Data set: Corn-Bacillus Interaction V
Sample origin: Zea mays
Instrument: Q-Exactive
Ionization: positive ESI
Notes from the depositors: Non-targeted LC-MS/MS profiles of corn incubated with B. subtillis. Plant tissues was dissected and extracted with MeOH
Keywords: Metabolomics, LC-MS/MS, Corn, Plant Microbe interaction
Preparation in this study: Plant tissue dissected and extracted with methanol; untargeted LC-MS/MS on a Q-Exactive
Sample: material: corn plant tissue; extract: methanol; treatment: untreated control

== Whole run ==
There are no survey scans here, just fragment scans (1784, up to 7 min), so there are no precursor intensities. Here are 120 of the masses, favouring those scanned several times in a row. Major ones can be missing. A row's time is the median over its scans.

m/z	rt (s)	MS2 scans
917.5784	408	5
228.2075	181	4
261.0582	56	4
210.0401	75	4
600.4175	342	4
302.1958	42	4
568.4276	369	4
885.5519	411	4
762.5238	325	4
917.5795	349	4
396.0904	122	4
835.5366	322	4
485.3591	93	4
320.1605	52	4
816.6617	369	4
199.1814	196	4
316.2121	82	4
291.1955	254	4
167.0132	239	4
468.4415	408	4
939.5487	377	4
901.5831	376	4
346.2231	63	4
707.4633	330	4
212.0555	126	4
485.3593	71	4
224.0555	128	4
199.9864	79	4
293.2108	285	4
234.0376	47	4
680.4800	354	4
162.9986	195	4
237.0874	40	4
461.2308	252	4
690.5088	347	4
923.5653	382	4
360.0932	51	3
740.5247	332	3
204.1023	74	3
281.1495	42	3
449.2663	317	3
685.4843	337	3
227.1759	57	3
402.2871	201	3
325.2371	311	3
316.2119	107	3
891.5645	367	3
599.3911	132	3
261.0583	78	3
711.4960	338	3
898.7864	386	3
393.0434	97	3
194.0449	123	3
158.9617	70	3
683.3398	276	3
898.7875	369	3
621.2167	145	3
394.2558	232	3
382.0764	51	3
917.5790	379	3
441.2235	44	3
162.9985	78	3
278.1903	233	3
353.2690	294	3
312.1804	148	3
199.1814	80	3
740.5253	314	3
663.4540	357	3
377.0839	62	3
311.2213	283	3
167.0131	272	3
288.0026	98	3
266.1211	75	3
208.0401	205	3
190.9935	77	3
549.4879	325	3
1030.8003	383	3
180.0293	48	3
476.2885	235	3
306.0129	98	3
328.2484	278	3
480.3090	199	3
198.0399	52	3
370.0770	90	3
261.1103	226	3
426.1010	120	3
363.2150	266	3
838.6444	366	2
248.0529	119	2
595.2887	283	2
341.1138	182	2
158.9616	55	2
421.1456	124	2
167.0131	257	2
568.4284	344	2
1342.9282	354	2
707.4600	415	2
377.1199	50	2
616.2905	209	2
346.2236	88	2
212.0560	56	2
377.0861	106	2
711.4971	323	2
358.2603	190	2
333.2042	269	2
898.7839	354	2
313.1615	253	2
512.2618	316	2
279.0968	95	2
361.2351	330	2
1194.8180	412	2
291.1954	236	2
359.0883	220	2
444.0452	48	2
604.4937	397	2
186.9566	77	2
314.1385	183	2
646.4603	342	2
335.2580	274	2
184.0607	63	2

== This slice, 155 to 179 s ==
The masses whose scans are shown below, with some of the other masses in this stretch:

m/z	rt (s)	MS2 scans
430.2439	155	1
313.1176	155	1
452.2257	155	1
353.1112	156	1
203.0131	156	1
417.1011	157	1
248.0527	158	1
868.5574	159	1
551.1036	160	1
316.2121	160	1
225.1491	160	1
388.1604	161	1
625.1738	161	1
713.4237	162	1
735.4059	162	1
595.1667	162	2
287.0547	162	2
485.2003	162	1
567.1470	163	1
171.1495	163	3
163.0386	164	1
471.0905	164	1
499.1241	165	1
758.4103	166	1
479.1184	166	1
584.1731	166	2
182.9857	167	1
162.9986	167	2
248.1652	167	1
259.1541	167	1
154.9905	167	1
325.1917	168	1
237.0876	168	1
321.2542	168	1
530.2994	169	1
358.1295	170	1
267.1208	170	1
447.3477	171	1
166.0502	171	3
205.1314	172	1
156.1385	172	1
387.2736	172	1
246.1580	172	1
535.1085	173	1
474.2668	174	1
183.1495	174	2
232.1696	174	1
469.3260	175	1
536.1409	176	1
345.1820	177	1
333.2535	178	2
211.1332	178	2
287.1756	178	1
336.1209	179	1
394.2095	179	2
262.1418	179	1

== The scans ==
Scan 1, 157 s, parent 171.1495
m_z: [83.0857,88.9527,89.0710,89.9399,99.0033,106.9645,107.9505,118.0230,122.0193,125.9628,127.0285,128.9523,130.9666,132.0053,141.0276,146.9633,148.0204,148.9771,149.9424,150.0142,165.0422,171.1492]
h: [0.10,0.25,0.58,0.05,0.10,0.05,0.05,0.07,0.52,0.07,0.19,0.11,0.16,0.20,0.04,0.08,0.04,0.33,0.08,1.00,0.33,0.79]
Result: Best ion formula, uncertain: C9H19N2O+. This spectrum alone may not be enough to confirm it. Much of the strong signal is not assigned to this ion.

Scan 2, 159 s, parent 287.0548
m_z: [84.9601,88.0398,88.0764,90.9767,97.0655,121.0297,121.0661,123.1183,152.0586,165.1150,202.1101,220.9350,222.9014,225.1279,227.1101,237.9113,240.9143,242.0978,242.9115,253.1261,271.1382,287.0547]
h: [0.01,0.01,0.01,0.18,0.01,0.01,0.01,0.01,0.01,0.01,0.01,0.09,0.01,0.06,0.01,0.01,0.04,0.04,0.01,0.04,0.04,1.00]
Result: Best ion formula, uncertain: C15H11O6+. A better scan would help confirm this.

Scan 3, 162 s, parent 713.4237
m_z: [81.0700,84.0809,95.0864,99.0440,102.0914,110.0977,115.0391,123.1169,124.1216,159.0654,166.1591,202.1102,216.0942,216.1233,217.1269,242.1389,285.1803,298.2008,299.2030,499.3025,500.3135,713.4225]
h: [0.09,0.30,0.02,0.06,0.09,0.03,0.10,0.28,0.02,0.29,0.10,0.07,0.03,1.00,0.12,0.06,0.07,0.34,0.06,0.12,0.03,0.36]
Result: Best ion formula, uncertain: C36H61N2O12+.
Peaks: 81.0700: C6H9+; 84.0809: C5H10N+; 99.0440: C5H7O2+; 102.0914: C5H12NO+; 115.0391: C5H7O3+; 123.1169: C9H15+; 159.0654: C7H11O4+; 166.1591: C11H20N+; 216.1233: C10H18NO4+; 242.1389: C12H20NO4+; 285.1803: C14H25N2O4+; 298.2008: C16H28NO4+; 499.3025: C25H43N2O8+; 713.4225: C36H61N2O12+ precursor

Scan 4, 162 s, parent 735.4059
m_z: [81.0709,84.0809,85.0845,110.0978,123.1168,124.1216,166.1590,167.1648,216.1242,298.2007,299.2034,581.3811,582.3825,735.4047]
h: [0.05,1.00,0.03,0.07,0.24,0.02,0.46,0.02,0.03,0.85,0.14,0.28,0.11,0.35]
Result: Low-mass fragments fit 166.1590 C11H20N+, 123.1168 C9H15+, 84.0809 C5H10N+. Possible markers: 84.0809 (lysine or pipecolate immonium).

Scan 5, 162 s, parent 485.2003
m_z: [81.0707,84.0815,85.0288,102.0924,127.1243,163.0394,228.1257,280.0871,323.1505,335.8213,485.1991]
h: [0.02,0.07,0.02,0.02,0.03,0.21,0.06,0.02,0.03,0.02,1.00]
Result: Low-mass fragments fit 102.0924 C5H12NO+, 85.0288 C4H5O2+, 84.0815 C5H10N+, 81.0707 C6H9+. Possible markers: 84.0815 (lysine or pipecolate immonium).

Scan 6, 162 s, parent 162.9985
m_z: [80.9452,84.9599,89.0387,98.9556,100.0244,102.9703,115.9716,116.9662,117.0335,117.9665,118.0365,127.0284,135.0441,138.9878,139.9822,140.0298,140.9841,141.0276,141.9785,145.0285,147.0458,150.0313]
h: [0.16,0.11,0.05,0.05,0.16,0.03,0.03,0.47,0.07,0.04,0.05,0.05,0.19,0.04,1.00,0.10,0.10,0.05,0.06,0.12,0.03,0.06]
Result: Reads as inorganic or metal-containing ion.

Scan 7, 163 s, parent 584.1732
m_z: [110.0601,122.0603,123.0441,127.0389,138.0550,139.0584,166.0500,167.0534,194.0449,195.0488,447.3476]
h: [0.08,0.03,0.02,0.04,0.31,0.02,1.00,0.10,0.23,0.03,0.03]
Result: Best ion formula, uncertain: C24H30N3O14+.
Peaks: 110.0601: C6H8NO+; 138.0550: C7H8NO2+; 166.0500: C8H8NO3+; 194.0449: C9H8NO4+

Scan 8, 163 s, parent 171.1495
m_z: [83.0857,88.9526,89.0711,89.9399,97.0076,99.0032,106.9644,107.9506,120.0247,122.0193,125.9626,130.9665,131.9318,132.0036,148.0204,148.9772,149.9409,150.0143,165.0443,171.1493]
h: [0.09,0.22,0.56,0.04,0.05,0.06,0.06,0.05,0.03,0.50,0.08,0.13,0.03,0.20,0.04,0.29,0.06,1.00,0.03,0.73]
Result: Best ion formula, uncertain: C9H19N2O+. Possibly formed in the source. Much of the strong signal is not assigned to this ion.

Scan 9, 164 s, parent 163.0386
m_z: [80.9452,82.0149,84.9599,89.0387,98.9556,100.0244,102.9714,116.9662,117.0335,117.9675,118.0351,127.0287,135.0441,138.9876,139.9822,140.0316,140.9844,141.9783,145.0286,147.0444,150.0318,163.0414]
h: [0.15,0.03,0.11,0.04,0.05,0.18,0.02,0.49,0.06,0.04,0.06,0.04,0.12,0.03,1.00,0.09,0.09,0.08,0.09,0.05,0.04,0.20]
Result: Best ion formula, uncertain: C9H7O3+. Much of the strong signal is not assigned to this ion.

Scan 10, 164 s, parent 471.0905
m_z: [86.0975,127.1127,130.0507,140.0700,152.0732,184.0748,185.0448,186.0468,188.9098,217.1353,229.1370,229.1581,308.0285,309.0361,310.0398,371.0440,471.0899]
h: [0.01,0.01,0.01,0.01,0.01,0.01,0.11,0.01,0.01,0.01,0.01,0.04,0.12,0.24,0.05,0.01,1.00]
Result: Likely Kaempferol-3-O-glucoside, O=c1c(OC2OC(CO)C(O)C(O)C2O)c(-c2ccc(O)cc2)oc2cc(O)cc(O)c12 or a close isomer (C21H20O11, [M+Na]+). Likely class: Flavonoids.
Peaks: 185.0448: C8H9O5+; 308.0285: C15H9NaO6+•; 309.0361: C15H10NaO6+; 471.0899: C21H20NaO11+ precursor

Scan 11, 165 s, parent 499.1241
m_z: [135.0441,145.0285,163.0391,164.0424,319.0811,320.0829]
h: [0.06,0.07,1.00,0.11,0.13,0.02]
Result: [M+H-H2O]+, C25H24O12, O=C(C=Cc1ccc(O)c(O)c1)OC1CC(O)(C(=O)O)CC(OC(=O)C=Cc2ccc(O)c(O)c2)C1O, Isochlorogenic acid A [level 2] Could also be Cynarin (O=C(C=Cc1ccc(O)c(O)c1)OC1CC(OC(=O)C=Cc2ccc(O)c(O)c2)(C(=O)O)CC(O)C1O). Compound class: Organic oxygen compounds > Organooxygen compounds.
Peaks: 135.0441: C8H7O2+; 145.0285: C9H5O2+; 163.0391: C9H7O3+; 319.0811: C16H15O7+

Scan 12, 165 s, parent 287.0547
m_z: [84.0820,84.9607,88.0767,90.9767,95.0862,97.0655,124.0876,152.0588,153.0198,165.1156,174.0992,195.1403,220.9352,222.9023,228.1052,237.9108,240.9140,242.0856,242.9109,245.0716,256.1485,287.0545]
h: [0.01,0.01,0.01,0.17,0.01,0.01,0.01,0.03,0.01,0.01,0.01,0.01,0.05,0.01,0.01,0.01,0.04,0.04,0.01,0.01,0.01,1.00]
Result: Reads as inorganic or metal-containing ion.

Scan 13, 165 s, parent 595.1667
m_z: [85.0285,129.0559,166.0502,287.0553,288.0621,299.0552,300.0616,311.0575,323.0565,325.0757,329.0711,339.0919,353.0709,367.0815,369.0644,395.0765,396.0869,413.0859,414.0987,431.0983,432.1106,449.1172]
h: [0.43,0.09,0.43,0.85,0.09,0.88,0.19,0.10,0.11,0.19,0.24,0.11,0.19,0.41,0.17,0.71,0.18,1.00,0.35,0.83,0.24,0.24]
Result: The ion is C27H31O15+. Likely class: Flavonoids. A better scan would help confirm this.
Peaks: 85.0285: C4H5O2+; 287.0553: C15H11O6+; 299.0552: C16H11O6+; 300.0616: C16H12O6+•; 323.0565: C18H11O6+; 325.0757: C11H17O11+; 329.0711: C10H17O12+; 339.0919: C12H19O11+; 353.0709: C12H17O12+; 367.0815: C20H15O7+; 369.0644: C12H17O13+; 413.0859: C21H17O9+; 414.0987: C14H22O14+•; 431.0983: C21H19O10+

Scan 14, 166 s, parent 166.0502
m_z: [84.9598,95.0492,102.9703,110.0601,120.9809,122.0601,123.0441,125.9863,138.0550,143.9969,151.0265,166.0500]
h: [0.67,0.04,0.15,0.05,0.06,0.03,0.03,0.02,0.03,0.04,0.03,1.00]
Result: Probably not a sample metabolite as such: calcium adduct ion, CaC2H12N3O3+.

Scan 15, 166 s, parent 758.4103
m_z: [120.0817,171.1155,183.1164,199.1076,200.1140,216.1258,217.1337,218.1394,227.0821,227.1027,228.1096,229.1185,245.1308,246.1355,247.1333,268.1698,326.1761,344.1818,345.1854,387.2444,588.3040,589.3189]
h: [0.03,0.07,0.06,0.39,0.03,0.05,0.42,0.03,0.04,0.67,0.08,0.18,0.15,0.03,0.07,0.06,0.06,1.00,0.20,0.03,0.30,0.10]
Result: Ion C37H56N7O10+, likely [M+H]+ of C37H55N7O10; structure open. Likely class: Carboxylic acids and derivatives.
Chance of each structure for C37H55N7O10 [M+H]+: 22% CC(NC(=O)C(N)C(C)C)C(=O)N1CCCC1C(=O)NC(Cc1ccccc1)C(=O)N1CCCC1C(=O)NC(CCC(=O)O)C(=O)NC(C(=O)O)C(C)C (in silico); 78% something else
Peaks: 183.1164: C14H15+; 199.1076: C9H15N2O3+; 217.1337: C13H17N2O+; 227.1027: C10H15N2O4+; 228.1096: C8H14N5O3+; 247.1333: C15H19O3+; 268.1698: C18H22NO+; 326.1761: C20H24NO3+

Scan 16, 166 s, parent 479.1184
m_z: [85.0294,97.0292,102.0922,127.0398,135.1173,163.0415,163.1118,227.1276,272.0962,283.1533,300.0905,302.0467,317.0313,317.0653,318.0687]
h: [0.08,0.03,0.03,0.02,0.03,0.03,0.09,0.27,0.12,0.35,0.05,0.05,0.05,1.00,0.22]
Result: The ion is C22H23O12+. Likely class: Flavonoids.
Peaks: 85.0294: C4H5O2+; 163.1118: C11H15O+; 317.0313: C15H9O8+; 317.0653: C16H13O7+

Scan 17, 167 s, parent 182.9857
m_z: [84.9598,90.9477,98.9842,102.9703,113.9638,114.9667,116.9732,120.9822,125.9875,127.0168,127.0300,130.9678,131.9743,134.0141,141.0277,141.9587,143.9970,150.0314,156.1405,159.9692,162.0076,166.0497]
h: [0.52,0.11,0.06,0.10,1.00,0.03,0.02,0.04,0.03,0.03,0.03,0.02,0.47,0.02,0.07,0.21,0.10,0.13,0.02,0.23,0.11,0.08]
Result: Reads as inorganic or metal-containing ion.

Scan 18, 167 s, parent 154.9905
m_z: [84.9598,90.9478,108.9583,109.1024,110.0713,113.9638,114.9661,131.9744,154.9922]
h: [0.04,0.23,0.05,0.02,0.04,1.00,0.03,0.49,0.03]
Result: Reads as inorganic or metal-containing ion.

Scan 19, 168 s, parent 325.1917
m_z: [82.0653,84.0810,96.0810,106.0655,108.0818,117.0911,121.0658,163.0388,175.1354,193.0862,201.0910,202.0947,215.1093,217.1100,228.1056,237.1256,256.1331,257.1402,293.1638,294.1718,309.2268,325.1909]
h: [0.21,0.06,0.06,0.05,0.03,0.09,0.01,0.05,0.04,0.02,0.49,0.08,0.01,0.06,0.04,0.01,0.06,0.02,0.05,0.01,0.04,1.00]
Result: The ion is best explained as C20H25N2O2+.
Peaks: 82.0653: C5H8N+; 84.0810: C5H10N+; 96.0810: C6H10N+; 106.0655: C7H8N+; 108.0818: C7H10N+; 117.0911: C6H13O2+; 201.0910: C13H13O2+; 217.1100: C13H15NO2+•; 256.1331: C16H18NO2+ loss of C4H7N; 293.1638: C19H21N2O+ loss of CH4O; 325.1909: C20H25N2O2+ precursor

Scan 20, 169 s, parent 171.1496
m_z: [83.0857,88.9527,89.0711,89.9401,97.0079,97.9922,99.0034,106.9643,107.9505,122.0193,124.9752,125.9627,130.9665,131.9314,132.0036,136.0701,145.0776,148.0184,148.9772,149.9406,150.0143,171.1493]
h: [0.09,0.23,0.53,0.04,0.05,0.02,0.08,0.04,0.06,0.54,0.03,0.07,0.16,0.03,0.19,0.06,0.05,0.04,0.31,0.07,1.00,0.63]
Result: Best ion formula, uncertain: C9H19N2O+. This spectrum alone may not be enough to confirm it. Much of the strong signal is not assigned to this ion.

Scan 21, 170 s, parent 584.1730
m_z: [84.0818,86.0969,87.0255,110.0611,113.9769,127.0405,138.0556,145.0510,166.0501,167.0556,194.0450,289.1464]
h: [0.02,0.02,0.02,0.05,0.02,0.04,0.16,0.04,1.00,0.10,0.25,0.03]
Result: Best ion formula, uncertain: C24H30N3O14+.
Peaks: 138.0556: C7H8NO2+; 166.0501: C8H8NO3+; 194.0450: C9H8NO4+

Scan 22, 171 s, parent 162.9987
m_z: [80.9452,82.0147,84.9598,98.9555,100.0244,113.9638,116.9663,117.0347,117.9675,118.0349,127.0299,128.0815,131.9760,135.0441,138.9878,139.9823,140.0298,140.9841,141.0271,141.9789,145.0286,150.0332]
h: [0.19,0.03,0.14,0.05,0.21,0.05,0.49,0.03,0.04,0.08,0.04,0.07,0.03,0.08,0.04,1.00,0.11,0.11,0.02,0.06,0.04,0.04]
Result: Reads as inorganic or metal-containing ion.

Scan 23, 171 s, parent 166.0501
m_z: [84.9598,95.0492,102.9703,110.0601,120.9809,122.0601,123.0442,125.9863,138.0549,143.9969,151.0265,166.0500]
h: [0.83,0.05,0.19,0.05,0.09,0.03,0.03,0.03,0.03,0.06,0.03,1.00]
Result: Probably not a sample metabolite as such: calcium adduct ion, CaC2H12N3O3+.

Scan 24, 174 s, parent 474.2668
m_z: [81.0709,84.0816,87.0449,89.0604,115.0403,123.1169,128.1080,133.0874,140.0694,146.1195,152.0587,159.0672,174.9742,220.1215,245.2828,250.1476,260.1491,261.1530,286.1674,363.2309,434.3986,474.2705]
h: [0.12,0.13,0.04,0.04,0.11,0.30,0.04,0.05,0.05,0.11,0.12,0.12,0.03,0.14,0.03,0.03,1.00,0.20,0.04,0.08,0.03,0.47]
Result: Ion C23H40NO9+, likely [M+H]+ of C23H39NO9; structure open. Likely class: Carboxylic acids and derivatives.
Chance of each structure for C23H39NO9 [M+H]+: 22% COC(=O)CCC(=O)OCCOCCN1C(C)(C)CC(OC(=O)CCC(=O)OC)CC1(C)C (in silico); 78% something else
Peaks: 81.0709: C6H9+; 84.0816: C5H10N+; 87.0449: C4H7O2+; 123.1169: C9H15+; 159.0672: C10H9NO+•; 260.1491: C12H22NO5+; 474.2705: C23H40NO9+ precursor

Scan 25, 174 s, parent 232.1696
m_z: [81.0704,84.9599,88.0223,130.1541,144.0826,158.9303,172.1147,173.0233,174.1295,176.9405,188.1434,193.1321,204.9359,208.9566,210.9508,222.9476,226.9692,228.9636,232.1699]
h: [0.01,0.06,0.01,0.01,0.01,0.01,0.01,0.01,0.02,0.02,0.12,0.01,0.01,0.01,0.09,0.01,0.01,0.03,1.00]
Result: Best ion formula, uncertain: C15H22NO+.

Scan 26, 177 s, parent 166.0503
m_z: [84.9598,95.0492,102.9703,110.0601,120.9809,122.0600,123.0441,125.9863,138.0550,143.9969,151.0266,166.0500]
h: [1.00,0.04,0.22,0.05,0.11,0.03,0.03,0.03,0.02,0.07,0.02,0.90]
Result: Probably not a sample metabolite as such: calcium adduct ion, CaC2H12N3O3+.

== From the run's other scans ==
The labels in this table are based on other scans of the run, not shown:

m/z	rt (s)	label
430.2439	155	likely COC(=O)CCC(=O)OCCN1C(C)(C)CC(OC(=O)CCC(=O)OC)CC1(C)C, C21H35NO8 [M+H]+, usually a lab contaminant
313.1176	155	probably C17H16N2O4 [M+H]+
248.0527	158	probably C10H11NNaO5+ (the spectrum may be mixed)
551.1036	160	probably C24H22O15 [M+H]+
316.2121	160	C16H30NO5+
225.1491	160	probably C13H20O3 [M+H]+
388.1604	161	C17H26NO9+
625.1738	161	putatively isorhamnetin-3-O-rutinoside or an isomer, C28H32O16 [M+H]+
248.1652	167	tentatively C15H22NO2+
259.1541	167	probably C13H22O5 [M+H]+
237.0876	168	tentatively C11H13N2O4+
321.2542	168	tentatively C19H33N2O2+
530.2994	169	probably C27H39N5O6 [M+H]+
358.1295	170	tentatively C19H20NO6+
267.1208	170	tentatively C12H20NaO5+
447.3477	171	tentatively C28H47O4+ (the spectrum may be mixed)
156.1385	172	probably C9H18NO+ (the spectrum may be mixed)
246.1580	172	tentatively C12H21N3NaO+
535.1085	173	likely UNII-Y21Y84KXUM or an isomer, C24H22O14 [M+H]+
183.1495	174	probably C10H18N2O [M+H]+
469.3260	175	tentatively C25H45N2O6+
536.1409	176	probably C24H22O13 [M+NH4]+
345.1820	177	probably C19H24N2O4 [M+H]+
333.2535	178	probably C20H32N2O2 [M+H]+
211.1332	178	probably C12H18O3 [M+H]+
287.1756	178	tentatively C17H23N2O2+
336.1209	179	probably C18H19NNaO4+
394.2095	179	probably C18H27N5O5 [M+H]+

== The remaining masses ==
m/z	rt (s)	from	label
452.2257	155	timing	probably [M+Na]+ of the molecule that gives 430.2439 (C21H35NO8), usually a lab contaminant
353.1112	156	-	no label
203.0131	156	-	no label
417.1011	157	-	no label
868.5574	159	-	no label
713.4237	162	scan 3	tentatively C36H61N2O12+
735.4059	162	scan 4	no label
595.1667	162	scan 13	probably C27H31O15+
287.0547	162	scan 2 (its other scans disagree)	tentatively C15H11O6+
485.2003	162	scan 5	no label
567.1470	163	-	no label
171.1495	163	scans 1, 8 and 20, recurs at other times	tentatively C9H19N2O+ (the spectrum may be mixed) (perhaps background, or a peak's tail)
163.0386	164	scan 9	tentatively C9H7O3+ (the spectrum may be mixed)
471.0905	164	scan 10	likely Kaempferol-3-O-glucoside or an isomer, C21H20O11 [M+Na]+
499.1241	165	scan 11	putatively Isochlorogenic acid A or an isomer, C25H24O12 [M+H-H2O]+
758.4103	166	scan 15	probably C37H55N7O10 [M+H]+
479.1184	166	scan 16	C22H23O12+
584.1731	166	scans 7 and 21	tentatively C24H30N3O14+
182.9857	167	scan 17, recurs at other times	probably an inorganic or metal-containing ion (perhaps background, or a peak's tail)
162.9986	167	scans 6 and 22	probably an inorganic or metal-containing ion
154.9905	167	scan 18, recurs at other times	probably an inorganic or metal-containing ion (perhaps background, or a peak's tail)
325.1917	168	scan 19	C20H25N2O2+
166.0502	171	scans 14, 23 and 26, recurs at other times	probably a calcium adduct ion (perhaps background, or a peak's tail)
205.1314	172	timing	probably [M+Na]+ of the molecule that gives 183.1495 (C10H18N2O)
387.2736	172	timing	probably [2M+Na]+ of the molecule that gives 183.1495 (C10H18N2O)
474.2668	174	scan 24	probably C23H39NO9 [M+H]+
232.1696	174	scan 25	tentatively C15H22NO+
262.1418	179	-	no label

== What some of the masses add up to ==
- At 155 s, 2 masses probably come from one molecule, likely COC(=O)CCC(=O)OCCN1C(C)(C)CC(OC(=O)CCC(=O)OC)CC1(C)C (C21H35NO8), usually a lab contaminant: 430.2439 [M+H]+ and 452.2257 [M+Na]+.
- At 174 s, 3 masses probably come from one molecule, C10H18N2O: 183.1495 [M+H]+, 205.1314 [M+Na]+ and 387.2736 [2M+Na]+.